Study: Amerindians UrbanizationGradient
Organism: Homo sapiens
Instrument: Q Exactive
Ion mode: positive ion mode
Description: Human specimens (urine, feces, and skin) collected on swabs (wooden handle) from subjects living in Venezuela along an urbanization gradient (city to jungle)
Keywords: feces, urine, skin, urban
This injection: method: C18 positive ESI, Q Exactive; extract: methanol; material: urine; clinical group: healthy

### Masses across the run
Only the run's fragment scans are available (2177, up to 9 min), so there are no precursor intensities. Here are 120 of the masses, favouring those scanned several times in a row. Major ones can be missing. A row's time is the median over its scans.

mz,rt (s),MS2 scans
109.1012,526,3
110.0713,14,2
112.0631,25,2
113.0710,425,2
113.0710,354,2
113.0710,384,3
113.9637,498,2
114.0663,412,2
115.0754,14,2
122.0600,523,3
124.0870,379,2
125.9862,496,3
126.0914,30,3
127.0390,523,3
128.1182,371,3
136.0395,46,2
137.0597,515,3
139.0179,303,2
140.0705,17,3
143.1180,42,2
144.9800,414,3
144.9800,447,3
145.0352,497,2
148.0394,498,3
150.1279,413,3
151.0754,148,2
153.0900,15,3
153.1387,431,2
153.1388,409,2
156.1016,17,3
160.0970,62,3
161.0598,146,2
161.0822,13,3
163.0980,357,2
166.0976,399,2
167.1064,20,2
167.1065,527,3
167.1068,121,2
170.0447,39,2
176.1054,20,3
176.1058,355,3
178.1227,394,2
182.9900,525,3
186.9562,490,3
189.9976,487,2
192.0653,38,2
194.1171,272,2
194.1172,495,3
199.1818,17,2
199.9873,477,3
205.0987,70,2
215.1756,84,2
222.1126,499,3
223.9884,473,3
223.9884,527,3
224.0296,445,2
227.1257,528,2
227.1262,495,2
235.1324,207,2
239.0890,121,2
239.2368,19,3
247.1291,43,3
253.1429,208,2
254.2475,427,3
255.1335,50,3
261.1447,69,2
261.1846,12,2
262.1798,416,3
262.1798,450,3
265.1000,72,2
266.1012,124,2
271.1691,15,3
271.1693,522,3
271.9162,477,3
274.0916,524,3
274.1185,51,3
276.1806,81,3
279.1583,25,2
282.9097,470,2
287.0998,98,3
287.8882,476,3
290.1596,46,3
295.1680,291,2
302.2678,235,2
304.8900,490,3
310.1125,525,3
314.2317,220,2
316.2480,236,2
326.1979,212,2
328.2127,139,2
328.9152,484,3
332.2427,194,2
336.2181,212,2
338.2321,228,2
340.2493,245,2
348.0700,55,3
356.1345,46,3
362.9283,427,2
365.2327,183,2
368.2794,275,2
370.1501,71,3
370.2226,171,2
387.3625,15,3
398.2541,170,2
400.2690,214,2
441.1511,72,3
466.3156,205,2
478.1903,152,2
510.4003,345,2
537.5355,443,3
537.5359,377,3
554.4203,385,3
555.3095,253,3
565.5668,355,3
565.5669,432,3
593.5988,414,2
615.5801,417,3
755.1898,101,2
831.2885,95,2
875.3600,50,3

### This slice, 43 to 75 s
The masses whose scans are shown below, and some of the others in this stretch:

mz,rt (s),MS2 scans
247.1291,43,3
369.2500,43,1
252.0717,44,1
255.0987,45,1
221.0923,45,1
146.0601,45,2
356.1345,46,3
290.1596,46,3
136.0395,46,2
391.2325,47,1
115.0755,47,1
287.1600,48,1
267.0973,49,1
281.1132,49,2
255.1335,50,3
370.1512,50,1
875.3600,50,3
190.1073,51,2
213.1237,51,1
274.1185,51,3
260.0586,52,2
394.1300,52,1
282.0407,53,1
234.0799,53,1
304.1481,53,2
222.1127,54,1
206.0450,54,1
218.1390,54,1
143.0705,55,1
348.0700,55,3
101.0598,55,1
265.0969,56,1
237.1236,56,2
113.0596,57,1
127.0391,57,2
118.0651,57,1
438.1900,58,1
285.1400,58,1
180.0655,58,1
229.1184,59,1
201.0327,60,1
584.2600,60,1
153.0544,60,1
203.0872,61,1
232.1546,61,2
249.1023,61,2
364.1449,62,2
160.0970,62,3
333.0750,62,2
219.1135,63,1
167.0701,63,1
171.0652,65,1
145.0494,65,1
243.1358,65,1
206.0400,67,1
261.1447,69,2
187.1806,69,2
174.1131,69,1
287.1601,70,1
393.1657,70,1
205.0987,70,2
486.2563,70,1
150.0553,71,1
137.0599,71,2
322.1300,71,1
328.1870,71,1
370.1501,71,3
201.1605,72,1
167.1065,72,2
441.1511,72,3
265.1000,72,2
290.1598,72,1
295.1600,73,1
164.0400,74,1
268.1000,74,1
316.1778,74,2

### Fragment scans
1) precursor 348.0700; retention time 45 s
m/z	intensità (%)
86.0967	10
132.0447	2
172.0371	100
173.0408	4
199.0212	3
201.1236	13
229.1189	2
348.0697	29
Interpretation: C14H15NNaO8+; most likely C14H15NO8 as [M+Na]+. No structure assigned.
Assigned peaks: 172.0371 = C8H7NNaO2+; 348.0697 = C14H15NNaO8+ precursor
Structure candidates for C14H15NO8 [M+Na]+, most likely first: Dihyroxy-1H-indole glucuronide I, O=C(O)C1OC(Oc2cc3[nH]ccc3cc2O)C(O)C(O)C1O (0.08); O=C1Nc2ccccc2C1OC1OC(C(=O)O)C(O)C(O)C1O (in silico) (0.05); not listed (0.87)

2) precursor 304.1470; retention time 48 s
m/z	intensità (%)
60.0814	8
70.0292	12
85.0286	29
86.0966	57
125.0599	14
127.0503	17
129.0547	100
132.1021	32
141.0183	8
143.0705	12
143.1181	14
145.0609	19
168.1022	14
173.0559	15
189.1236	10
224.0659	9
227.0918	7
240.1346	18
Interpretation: Low-mass fragments fit 143.1181 C7H15N2O+, 132.1021 C6H14NO2+, 86.0966 C5H12N+, 85.0286 C4H5O2+, 70.0292 C3H4NO+, 60.0814 C3H10N+. Commonly read as 86.0966 (leucine or isoleucine immonium), 85.0286 (the acylcarnitine marker), though other structures fit. No formula scored well. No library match.

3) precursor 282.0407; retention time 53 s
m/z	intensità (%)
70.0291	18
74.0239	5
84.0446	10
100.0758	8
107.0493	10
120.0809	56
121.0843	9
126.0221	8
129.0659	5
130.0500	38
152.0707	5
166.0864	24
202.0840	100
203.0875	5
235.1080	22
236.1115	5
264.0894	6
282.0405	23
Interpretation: Tentatively [4-(2-acetamidoethyl)phenyl] hydrogen sulfate, CC(=O)NCCc1ccc(OS(=O)(=O)O)cc1 (C10H13NO5S, [M+Na]+). Another ion of the same compound would help confirm this.
Assigned peaks: 70.0291 = C3H4NO+; 74.0239 = C2H4NO2+; 84.0446 = C4H6NO+; 100.0758 = C5H10NO+; 107.0493 = C7H7O+; 120.0809 = C8H10N+; 126.0221 = C2H8NO3S+; 130.0500 = C5H8NO3+; 152.0707 = C8H10NO2+; 166.0864 = C9H12NO2+; 202.0840 = C10H13NNaO2+ (loss of SO3); 282.0405 = C10H13NNaO5S+ precursor

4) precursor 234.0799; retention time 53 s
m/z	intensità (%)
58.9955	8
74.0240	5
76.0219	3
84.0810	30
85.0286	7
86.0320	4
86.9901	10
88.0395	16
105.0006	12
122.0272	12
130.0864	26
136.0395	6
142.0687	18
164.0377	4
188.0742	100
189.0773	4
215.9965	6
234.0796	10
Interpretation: C9H16NO4S+; most likely C9H15NO4S as [M+H]+. No structure assigned. Class: Carboxylic acids and derivatives.
Assigned peaks: 58.9955 = C2H3S+; 74.0240 = C2H4NO2+; 84.0810 = C5H10N+; 85.0286 = C4H5O2+; 86.9901 = C3H3OS+; 88.0395 = C3H6NO2+; 105.0006 = C3H5O2S+; 122.0272 = C3H8NO2S+; 130.0864 = C6H12NO2+; 136.0395 = C7H6NO2+; 142.0687 = C7H12NS+ (loss of C2H4O4); 164.0377 = C5H10NO3S+ (loss of C4H6O); 188.0742 = C8H14NO2S+ (loss of CH2O2); 234.0796 = C9H16NO4S+ precursor
Structure candidates for C9H15NO4S [M+H]+, most likely first: O=C(O)C(CS)NC1(C(=O)O)CCCC1 (in silico) (0.14); not listed (0.86)

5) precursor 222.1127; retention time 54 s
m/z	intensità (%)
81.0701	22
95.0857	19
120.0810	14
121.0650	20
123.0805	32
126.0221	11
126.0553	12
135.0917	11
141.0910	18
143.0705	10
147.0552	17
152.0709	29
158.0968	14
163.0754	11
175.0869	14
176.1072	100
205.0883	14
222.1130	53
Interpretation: C12H16NO3+; most likely C12H15NO3 as [M+H]+. No structure assigned.
Assigned peaks: 81.0701 = C6H9+; 95.0857 = C7H11+; 120.0810 = C8H10N+; 121.0650 = C8H9O+; 123.0805 = C8H11O+ (loss of C4H5NO2); 126.0553 = C6H8NO2+ (loss of C6H8O); 141.0910 = C8H13O2+ (loss of C4H3NO); 143.0705 = C7H11O3+ (loss of C5H5N); 152.0709 = C8H10NO2+ (loss of C4H6O); 158.0968 = C11H12N+ (loss of CH2O2 + H2O); 163.0754 = C10H11O2+ (loss of C2H5NO); 176.1072 = C11H14NO+ (loss of CH2O2); 222.1130 = C12H16NO3+ precursor

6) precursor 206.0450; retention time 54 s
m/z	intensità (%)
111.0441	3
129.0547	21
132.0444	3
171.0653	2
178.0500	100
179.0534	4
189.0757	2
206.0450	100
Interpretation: Tentatively xanthurenic acid, O=C(O)c1cc(O)c2cccc(O)c2n1 (C10H7NO4, [M+H]+).
Assigned peaks: 178.0500 = C9H8NO3+ (loss of CO); 206.0450 = C10H8NO4+ precursor
Structure candidates for C10H7NO4 [M+H]+, most likely first: xanthurenic acid, O=C(O)c1cc(O)c2cccc(O)c2n1 (0.56); 6-hydroxykynurenic acid, O=C(O)c1cc(=O)c2cc(O)ccc2[nH]1 (0.05); not listed (0.39)

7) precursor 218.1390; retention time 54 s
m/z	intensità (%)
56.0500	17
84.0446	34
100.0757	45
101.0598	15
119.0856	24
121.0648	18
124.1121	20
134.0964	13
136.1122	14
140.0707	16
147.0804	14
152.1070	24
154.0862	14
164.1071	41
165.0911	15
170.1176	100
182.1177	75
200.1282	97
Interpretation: The ion is C10H20NO4+.
Assigned peaks: 56.0500 = C3H6N+; 84.0446 = C4H6NO+; 100.0757 = C5H10NO+; 101.0598 = C5H9O2+; 119.0856 = C9H11+; 121.0648 = C8H9O+; 124.1121 = C8H14N+ (loss of C2H6O4); 134.0964 = C9H12N+; 136.1122 = C9H14N+; 140.0707 = C7H10NO2+; 147.0804 = C10H11O+; 152.1070 = C9H14NO+; 154.0862 = C8H12NO2+; 164.1071 = C10H14NO+ (loss of 3 H2O); 165.0911 = C10H13O2+ (loss of 2 H2O + NH3); 170.1176 = C9H16NO2+ (loss of CH4O2); 182.1177 = C10H16NO2+ (loss of 2 H2O); 200.1282 = C10H18NO3+ (loss of H2O)

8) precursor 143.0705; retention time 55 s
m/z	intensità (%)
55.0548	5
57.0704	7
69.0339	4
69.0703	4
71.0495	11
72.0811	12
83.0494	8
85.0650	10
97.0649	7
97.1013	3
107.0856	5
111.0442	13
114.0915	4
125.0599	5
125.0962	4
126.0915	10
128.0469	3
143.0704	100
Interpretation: Ion formula probably C7H11O3+.
Assigned peaks: 55.0548 = C4H7+ (loss of C3H4O3); 57.0704 = C4H9+ (loss of C3H2O3); 69.0339 = C4H5O+ (loss of C3H6O2); 69.0703 = C5H9+ (loss of C2H2O3); 71.0495 = C4H7O+ (loss of C3H4O2); 83.0494 = C5H7O+ (loss of C2H4O2); 85.0650 = C5H9O+ (loss of C2H2O2); 97.0649 = C6H9O+ (loss of CH2O2); 111.0442 = C6H7O2+ (loss of CH4O); 125.0599 = C7H9O2+ (loss of H2O); 143.0704 = C7H11O3+ precursor

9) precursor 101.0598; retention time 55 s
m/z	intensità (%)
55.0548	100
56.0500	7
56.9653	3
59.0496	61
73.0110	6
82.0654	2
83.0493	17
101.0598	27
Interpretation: The ion is C5H9O2+. Class: Lactones.
Assigned peaks: 55.0548 = C4H7+ (loss of CH2O2); 59.0496 = C3H7O+ (loss of C2H2O); 83.0493 = C5H7O+ (loss of H2O); 101.0598 = C5H9O2+ precursor

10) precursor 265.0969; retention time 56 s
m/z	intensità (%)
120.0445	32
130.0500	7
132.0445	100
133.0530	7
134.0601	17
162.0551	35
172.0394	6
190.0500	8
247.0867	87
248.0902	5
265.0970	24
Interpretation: C16H13N2O2+; most likely C16H12N2O2 as [M+H]+. No structure assigned.
Assigned peaks: 120.0445 = C7H6NO+; 132.0445 = C8H6NO+; 134.0601 = C8H8NO+; 162.0551 = C9H8NO2+; 172.0394 = C10H6NO2+ (loss of C6H7N); 247.0867 = C16H11N2O+ (loss of H2O); 265.0970 = C16H13N2O2+ precursor
Structure candidates for C16H12N2O2 [M+H]+, most likely first: 2-(3-oxo-1,2-dihydroindol-2-yl)-1,2-dihydroindol-3-one, O=C1c2ccccc2NC1C1Nc2ccccc2C1=O (0.11); 1-(3-oxo-1,2-dihydroindol-2-yl)-2H-indol-3-one, O=C1CN(C2Nc3ccccc3C2=O)c2ccccc21 (0.03); not listed (0.86)

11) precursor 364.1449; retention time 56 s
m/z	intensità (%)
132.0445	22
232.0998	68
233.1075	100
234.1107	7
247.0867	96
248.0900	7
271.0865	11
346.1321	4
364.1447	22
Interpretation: C24H18N3O+; most likely C24H17N3O as [M+H]+. No structure assigned.
Assigned peaks: 132.0445 = C8H6NO+; 232.0998 = C16H12N2+•; 233.1075 = C16H13N2+; 247.0867 = C16H11N2O+; 271.0865 = C18H11N2O+ (loss of C6H7N); 364.1447 = C24H18N3O+ precursor

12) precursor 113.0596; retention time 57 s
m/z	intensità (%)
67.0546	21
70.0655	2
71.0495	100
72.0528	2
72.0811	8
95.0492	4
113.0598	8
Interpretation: The ion is C6H9O2+. May be an in-source fragment.
Assigned peaks: 67.0546 = C5H7+ (loss of CH2O2); 71.0495 = C4H7O+ (loss of C2H2O); 95.0492 = C6H7O+ (loss of H2O); 113.0598 = C6H9O2+ precursor

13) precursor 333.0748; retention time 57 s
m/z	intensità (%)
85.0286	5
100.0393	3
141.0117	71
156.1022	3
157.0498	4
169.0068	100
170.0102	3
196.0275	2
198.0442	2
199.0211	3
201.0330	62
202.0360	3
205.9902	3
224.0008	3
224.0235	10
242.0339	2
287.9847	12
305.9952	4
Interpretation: [M+H]+ of C12H16N2O7S, probably COC(=O)Cc1cn(C2OC(CO)C(O)C2O)c(=S)[nH]c1=O.
Assigned peaks: 85.0286 = C4H5O2+; 141.0117 = C5H5N2OS+; 157.0498 = C7H9O4+; 169.0068 = C6H5N2O2S+; 201.0330 = C7H9N2O3S+ (piece *n1cc(CC(=O)OC)c(=O)[nH]c1=S); 224.0235 = C6H10NO6S+
Structure candidates, most likely first: COC(=O)Cc1cn(C2OC(CO)C(O)C2O)c(=S)[nH]c1=O as [M+H]+ (0.73); COC(=O)CSc1[nH]c(=O)cc[n+]1C1OC(CO)C(O)C1O as [M+H]+ (0.04); not listed (0.23)

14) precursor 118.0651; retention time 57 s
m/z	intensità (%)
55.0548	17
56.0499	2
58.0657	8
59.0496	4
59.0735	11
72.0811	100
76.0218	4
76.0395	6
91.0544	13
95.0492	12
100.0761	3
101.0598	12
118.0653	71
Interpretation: Ion formula probably C8H8N+.

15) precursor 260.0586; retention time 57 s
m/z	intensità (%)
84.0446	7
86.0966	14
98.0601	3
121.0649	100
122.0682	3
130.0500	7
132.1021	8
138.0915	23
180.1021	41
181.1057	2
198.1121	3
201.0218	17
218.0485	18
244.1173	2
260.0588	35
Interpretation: Elutes with scan 3, and together they fit one molecule, C10H13NO5S, as [M+Na]+ there and [M+H]+ here. [M+H]+ of C10H13NO5S, probably [4-(2-acetamidoethyl)phenyl] hydrogen sulfate, CC(=O)NCCc1ccc(OS(=O)(=O)O)cc1.
Assigned peaks: 84.0446 = C4H6NO+; 121.0649 = C8H9O+; 130.0500 = C5H8NO3+; 138.0915 = C8H12NO+; 180.1021 = C10H14NO2+ (piece *Oc1ccc(CCNC(C)=O)cc1); 201.0218 = C8H9O4S+ (piece *CCc1ccc(OS(=O)(=O)O)cc1); 218.0485 = C8H12NO4S+ (loss of C2H2O); 260.0588 = C10H14NO5S+ precursor
Structure candidates for C10H13NO5S [M+H]+, most likely first: [4-(2-acetamidoethyl)phenyl] hydrogen sulfate, CC(=O)NCCc1ccc(OS(=O)(=O)O)cc1 (0.74); not listed (0.26)

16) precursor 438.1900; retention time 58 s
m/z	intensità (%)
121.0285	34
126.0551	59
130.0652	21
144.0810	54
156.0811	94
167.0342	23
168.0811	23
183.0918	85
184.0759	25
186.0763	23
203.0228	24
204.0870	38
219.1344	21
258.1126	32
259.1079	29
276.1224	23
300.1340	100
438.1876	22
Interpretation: Low-mass fragments fit 156.0811 C11H10N+, 144.0810 C10H10N+, 130.0652 C9H8N+, 126.0551 C6H8NO2+. Commonly read as 130.0652 (indole methylene), though other structures fit. Candidate ion formulas, none certain: C17H32N3O8S+, score 0.11. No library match.

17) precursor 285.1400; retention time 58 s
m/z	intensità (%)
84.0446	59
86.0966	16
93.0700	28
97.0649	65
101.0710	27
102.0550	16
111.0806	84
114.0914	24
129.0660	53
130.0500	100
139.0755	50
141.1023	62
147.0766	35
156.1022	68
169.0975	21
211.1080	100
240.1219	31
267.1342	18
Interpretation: Low-mass fragments fit 169.0975 C8H13N2O2+, 156.1022 C8H14NO2+, 147.0766 C5H11N2O3+, 129.0660 C5H9N2O2+, 114.0914 C6H12NO+, 102.0550 C4H8NO2+, 101.0710 C4H9N2O+, 93.0700 C7H9+, 86.0966 C5H12N+, 84.0446 C4H6NO+. Commonly read as 86.0966 (leucine or isoleucine immonium), 84.0446 (glutamate or glutamine fragment), though other structures fit. No formula scored well. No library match.

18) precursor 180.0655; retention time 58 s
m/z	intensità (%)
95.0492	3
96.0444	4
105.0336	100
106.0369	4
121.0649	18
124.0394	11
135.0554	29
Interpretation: [M+H]+ of C9H9NO3, probably Hippuric acid, O=C(O)CNC(=O)c1ccccc1.
Assigned peaks: 96.0444 = C5H6NO+ (loss of C4H4O2); 105.0336 = C7H5O+ benzoyl; 121.0649 = C8H9O+ (loss of CHNO2); 124.0394 = C6H6NO2+ (loss of C3H4O)
Structure candidates for C9H9NO3 [M+H]+, most likely first: Hippuric acid, O=C(O)CNC(=O)c1ccccc1 (0.89); not listed (0.11)

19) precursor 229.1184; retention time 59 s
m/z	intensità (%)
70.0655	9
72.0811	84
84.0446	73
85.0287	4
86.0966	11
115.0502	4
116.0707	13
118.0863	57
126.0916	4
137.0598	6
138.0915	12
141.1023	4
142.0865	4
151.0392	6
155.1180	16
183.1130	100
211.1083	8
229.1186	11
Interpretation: The ion is C10H17N2O4+.
Assigned peaks: 70.0655 = C4H8N+; 72.0811 = C4H10N+; 84.0446 = C4H6NO+; 85.0287 = C4H5O2+; 86.0966 = C5H12N+; 115.0502 = C4H7N2O2+; 116.0707 = C5H10NO2+; 118.0863 = C5H12NO2+; 137.0598 = C8H9O2+ (loss of C2H8N2O2); 138.0915 = C8H12NO+ (loss of C2H5NO3); 141.1023 = C7H13N2O+ (loss of C3H4O3); 151.0392 = C8H7O3+; 155.1180 = C8H15N2O+ (loss of C2H2O3); 183.1130 = C9H15N2O2+ (loss of CH2O2); 211.1083 = C10H15N2O3+ (loss of H2O); 229.1186 = C10H17N2O4+ precursor
Structure candidates for C10H16N2O4 [M+H]+, most likely first: Pyroglutamylvaline, CC(C)C(NC(=O)C1CCC(=O)N1)C(=O)O (0.29); 3-(3,6-dioxo-5-propan-2-ylpiperazin-2-yl)propanoic acid, CC(C)C1NC(=O)C(CCC(=O)O)NC1=O (0.07); not listed (0.64)

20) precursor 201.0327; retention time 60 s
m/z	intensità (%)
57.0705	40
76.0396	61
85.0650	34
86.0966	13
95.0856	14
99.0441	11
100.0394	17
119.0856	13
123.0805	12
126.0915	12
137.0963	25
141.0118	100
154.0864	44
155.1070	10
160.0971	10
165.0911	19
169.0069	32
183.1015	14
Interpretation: C7H9N2O3S+; most likely C7H8N2O3S as [M+H]+. No structure assigned.
Assigned peaks: 57.0705 = C4H9+; 76.0396 = C2H6NO2+; 85.0650 = C5H9O+; 99.0441 = C5H7O2+; 100.0394 = C4H6NO2+; 141.0118 = C5H5N2OS+ (loss of C2H4O2); 169.0069 = C6H5N2O2S+ (loss of CH4O)

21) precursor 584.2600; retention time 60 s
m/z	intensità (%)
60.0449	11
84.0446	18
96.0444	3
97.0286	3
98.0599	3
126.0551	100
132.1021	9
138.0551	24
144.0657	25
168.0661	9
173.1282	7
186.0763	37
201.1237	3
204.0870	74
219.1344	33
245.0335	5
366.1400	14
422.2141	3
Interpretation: Low-mass fragments fit 168.0661 C8H10NO3+, 144.0657 C6H10NO3+, 138.0551 C7H8NO2+, 132.1021 C6H14NO2+, 126.0551 C6H8NO2+, 84.0446 C4H6NO+, 60.0449 C2H6NO+. Commonly read as 84.0446 (glutamate or glutamine fragment), though other structures fit. Candidate ion formulas, none certain: C30H38N3O9+, score 0.10. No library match.

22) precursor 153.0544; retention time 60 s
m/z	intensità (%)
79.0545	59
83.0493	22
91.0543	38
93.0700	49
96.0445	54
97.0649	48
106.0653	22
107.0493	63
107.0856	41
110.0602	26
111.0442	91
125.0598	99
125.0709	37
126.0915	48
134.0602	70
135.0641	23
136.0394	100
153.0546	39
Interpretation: The ion is C8H9O3+.

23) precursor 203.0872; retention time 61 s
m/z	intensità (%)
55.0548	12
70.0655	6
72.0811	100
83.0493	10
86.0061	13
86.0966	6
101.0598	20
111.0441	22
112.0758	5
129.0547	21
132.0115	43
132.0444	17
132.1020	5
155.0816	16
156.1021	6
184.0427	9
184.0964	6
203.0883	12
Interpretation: Low-mass fragments fit 72.0811 C4H10N+, 70.0655 C4H8N+, 55.0548 C4H7+. No formula scored well. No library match.

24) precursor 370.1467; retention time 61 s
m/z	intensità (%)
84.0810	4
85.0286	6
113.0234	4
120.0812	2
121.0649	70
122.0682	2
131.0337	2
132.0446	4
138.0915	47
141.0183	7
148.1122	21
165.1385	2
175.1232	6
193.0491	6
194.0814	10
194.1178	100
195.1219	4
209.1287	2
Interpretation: Ion formula probably C15H25NNaO8+. Another ion of the same compound would help confirm this.
Assigned peaks: 85.0286 = C4H5O2+; 121.0649 = C8H9O+; 132.0446 = C8H6NO+; 138.0915 = C8H12NO+; 141.0183 = C6H5O4+; 148.1122 = C10H14N+; 193.0491 = C10H9O4+; 194.0814 = C10H12NO3+; 194.1178 = C11H16NO2+

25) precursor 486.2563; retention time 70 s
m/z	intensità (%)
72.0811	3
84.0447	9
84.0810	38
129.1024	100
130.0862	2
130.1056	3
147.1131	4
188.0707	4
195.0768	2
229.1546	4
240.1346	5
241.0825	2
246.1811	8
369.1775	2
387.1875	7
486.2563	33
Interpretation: The ion is C21H36N5O8+.
Assigned peaks: 84.0447 = C4H6NO+; 84.0810 = C5H10N+; 129.1024 = C6H13N2O+; 240.1346 = C11H18N3O3+; 246.1811 = C11H24N3O3+; 387.1875 = C16H27N4O7+ (loss of C5H9NO); 486.2563 = C21H36N5O8+ precursor

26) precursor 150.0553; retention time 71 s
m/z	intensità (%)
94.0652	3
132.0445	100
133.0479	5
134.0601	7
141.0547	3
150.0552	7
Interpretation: C8H8NO2+; most likely C8H7NO2 as [M+H]+. No structure assigned.
Assigned peaks: 132.0445 = C8H6NO+ (loss of H2O); 150.0552 = C8H8NO2+ precursor
Structure candidates for C8H7NO2 [M+H]+, most likely first: 3H-indole-2,3-diol, OC1=Nc2ccccc2C1O (0.35); 3-amino-3H-2-benzofuran-1-one, NC1OC(=O)c2ccccc21 (0.03); 2-methanimidoylbenzoic acid, N=Cc1ccccc1C(=O)O (0.03); not listed (0.59)

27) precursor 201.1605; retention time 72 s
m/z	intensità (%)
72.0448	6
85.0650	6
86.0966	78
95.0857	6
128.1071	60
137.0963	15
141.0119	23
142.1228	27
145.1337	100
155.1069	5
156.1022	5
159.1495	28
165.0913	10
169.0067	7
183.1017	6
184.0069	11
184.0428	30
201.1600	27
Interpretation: [M+H]+ of C10H20N2O2; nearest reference CCC(=O)NCCCCCNC(C)=O, or a close isomer.
Assigned peaks: 72.0448 = C3H6NO+; 86.0966 = C5H12N+; 128.1071 = C7H14NO+ (loss of C3H7NO); 142.1228 = C8H16NO+ (loss of C2H5NO); 145.1337 = C7H17N2O+ (loss of C3H4O); 159.1495 = C8H19N2O+ (loss of C2H2O); 201.1600 = C10H21N2O2+ precursor

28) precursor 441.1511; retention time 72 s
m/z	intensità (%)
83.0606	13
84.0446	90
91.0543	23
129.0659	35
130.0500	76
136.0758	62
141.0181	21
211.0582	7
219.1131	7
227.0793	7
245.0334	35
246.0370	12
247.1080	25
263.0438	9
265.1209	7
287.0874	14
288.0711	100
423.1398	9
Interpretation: C19H25N2O10+; most likely C19H24N2O10 as [M+H]+. No structure assigned. Class: Carboxylic acids and derivatives.
Assigned peaks: 83.0606 = C4H7N2+; 84.0446 = C4H6NO+; 91.0543 = C7H7+; 129.0659 = C5H9N2O2+; 130.0500 = C5H8NO3+; 136.0758 = C8H10NO+; 141.0181 = C6H5O4+; 219.1131 = C12H15N2O2+; 247.1080 = C13H15N2O3+; 287.0874 = C11H15N2O7+; 288.0711 = C11H14NO8+; 423.1398 = C19H23N2O9+ (loss of H2O)
Structure candidates for C19H24N2O10 [M+H]+, most likely first: NC(=O)CCC(NC(=O)Cc1ccccc1)C(=O)OC1OC(C(=O)O)C(O)C(O)C1O (in silico) (0.13); not listed (0.87)

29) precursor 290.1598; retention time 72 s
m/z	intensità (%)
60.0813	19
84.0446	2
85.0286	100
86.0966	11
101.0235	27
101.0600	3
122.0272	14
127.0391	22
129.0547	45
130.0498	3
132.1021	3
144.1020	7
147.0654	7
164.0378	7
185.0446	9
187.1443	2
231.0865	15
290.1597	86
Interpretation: [M+H]+ of CAR 6:1;O2, C13H23NO6 (rule-based lipid annotation). Only the carbons, unsaturation and extra oxygens of the chain are known.
Assigned peaks: 60.0813 = C3H10N+; 85.0286 = C4H5O2+; 86.0966 = C5H12N+; 101.0235 = C4H5O3+; 127.0391 = C6H7O3+; 129.0547 = C6H9O3+; 144.1020 = C7H14NO2+; 147.0654 = C6H11O4+; 231.0865 = C10H15O6+ (loss of C3H9N); 290.1597 = C13H24NO6+ precursor

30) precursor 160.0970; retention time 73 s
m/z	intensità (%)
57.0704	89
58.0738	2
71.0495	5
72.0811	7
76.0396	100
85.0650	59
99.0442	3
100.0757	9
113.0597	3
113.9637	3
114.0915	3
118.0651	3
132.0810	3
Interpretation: C7H14NO3+; most likely C7H13NO3 as [M+H]+. No structure assigned.
Assigned peaks: 57.0704 = C4H9+; 71.0495 = C4H7O+ (loss of C3H7NO2); 72.0811 = C4H10N+ (loss of C3H4O3); 76.0396 = C2H6NO2+ (loss of C5H8O); 85.0650 = C5H9O+ (loss of C2H5NO2); 100.0757 = C5H10NO+ (loss of C2H4O2)
Structure candidates for C7H13NO3 [M+H]+, most likely first: Gly-C5:0, CCCCC(=O)NCC(=O)O (0.18); Isovalerylglycine, CC(C)CC(=O)NCC(=O)O (0.08); not listed (0.74)

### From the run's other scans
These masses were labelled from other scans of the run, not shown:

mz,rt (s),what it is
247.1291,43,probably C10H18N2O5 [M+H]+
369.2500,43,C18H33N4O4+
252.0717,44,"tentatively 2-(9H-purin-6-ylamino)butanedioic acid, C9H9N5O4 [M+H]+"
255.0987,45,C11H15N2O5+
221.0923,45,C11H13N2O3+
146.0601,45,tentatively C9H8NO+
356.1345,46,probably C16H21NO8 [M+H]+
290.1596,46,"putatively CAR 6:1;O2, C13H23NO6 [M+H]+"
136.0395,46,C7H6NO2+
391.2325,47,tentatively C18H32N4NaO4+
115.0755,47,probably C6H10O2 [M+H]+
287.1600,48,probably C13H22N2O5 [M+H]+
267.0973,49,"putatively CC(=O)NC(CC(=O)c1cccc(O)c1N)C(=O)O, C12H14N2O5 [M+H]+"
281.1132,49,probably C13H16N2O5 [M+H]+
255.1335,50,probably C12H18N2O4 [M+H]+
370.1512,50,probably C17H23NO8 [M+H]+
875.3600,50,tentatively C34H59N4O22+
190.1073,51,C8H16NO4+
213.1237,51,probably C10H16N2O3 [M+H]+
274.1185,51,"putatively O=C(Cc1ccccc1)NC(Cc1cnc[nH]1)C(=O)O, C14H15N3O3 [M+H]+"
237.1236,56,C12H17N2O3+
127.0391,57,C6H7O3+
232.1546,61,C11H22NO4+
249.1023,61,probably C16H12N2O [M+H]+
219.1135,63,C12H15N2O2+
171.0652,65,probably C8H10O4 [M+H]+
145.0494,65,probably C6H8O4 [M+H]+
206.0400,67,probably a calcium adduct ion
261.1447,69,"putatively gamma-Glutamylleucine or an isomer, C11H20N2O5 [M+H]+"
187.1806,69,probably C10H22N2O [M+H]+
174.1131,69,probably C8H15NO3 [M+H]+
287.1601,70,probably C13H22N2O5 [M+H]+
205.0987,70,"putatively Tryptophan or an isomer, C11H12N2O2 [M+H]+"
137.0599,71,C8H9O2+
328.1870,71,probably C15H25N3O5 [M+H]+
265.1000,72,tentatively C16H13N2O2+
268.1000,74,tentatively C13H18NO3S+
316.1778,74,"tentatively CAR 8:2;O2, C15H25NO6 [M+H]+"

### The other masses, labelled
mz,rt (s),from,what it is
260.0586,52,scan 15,"likely [4-(2-acetamidoethyl)phenyl] hydrogen sulfate, C10H13NO5S [M+H]+"
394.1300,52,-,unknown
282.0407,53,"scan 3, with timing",probably [M+Na]+ of the molecule that gives 260.0586 (C10H13NO5S)
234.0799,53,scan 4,probably C9H15NO4S [M+H]+
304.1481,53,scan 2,unknown
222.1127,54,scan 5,probably C12H15NO3 [M+H]+
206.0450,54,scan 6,"tentatively xanthurenic acid, C10H7NO4 [M+H]+"
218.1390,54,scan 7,C10H20NO4+
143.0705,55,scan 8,tentatively C7H11O3+
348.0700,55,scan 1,probably C14H15NO8 [M+Na]+
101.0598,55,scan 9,C5H9O2+
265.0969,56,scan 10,probably C16H12N2O2 [M+H]+
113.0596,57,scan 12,C6H9O2+
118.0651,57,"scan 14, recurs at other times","tentatively C8H8N+ (perhaps background, or a peak's tail)"
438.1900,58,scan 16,unknown
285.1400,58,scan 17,unknown
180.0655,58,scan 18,"likely Hippuric acid, C9H9NO3 [M+H]+"
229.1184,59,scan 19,C10H17N2O4+
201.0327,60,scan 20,probably C7H8N2O3S [M+H]+
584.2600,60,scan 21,unknown
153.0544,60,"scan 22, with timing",probably [M+H-H2O]+ of the molecule that gives 171.0652 (C8H10O4)
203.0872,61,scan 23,unknown
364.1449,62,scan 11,probably C24H17N3O [M+H]+
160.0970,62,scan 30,probably C7H13NO3 [M+H]+
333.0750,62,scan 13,"likely COC(=O)Cc1cn(C2OC(CO)C(O)C2O)c(=S)[nH]c1=O, C12H16N2O7S [M+H]+"
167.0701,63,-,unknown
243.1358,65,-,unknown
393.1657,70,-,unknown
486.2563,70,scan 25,C21H36N5O8+
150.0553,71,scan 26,probably C8H7NO2 [M+H]+
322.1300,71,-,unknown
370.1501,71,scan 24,tentatively C15H25NNaO8+
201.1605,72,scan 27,"tentatively CCC(=O)NCCCCCNC(C)=O or an isomer, C10H20N2O2 [M+H]+"
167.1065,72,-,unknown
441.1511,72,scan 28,probably C19H24N2O10 [M+H]+
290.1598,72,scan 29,"CAR 6:1;O2, C13H23NO6 [M+H]+"
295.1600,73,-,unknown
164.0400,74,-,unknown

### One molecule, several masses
- At 52 s, 2 masses probably come from one molecule, likely [4-(2-acetamidoethyl)phenyl] hydrogen sulfate (C10H13NO5S): 260.0586 [M+H]+ and 282.0407 [M+Na]+.
- At 65 s, 2 masses probably come from one molecule, C8H10O4: 171.0652 [M+H]+ and 153.0544 [M+H-H2O]+.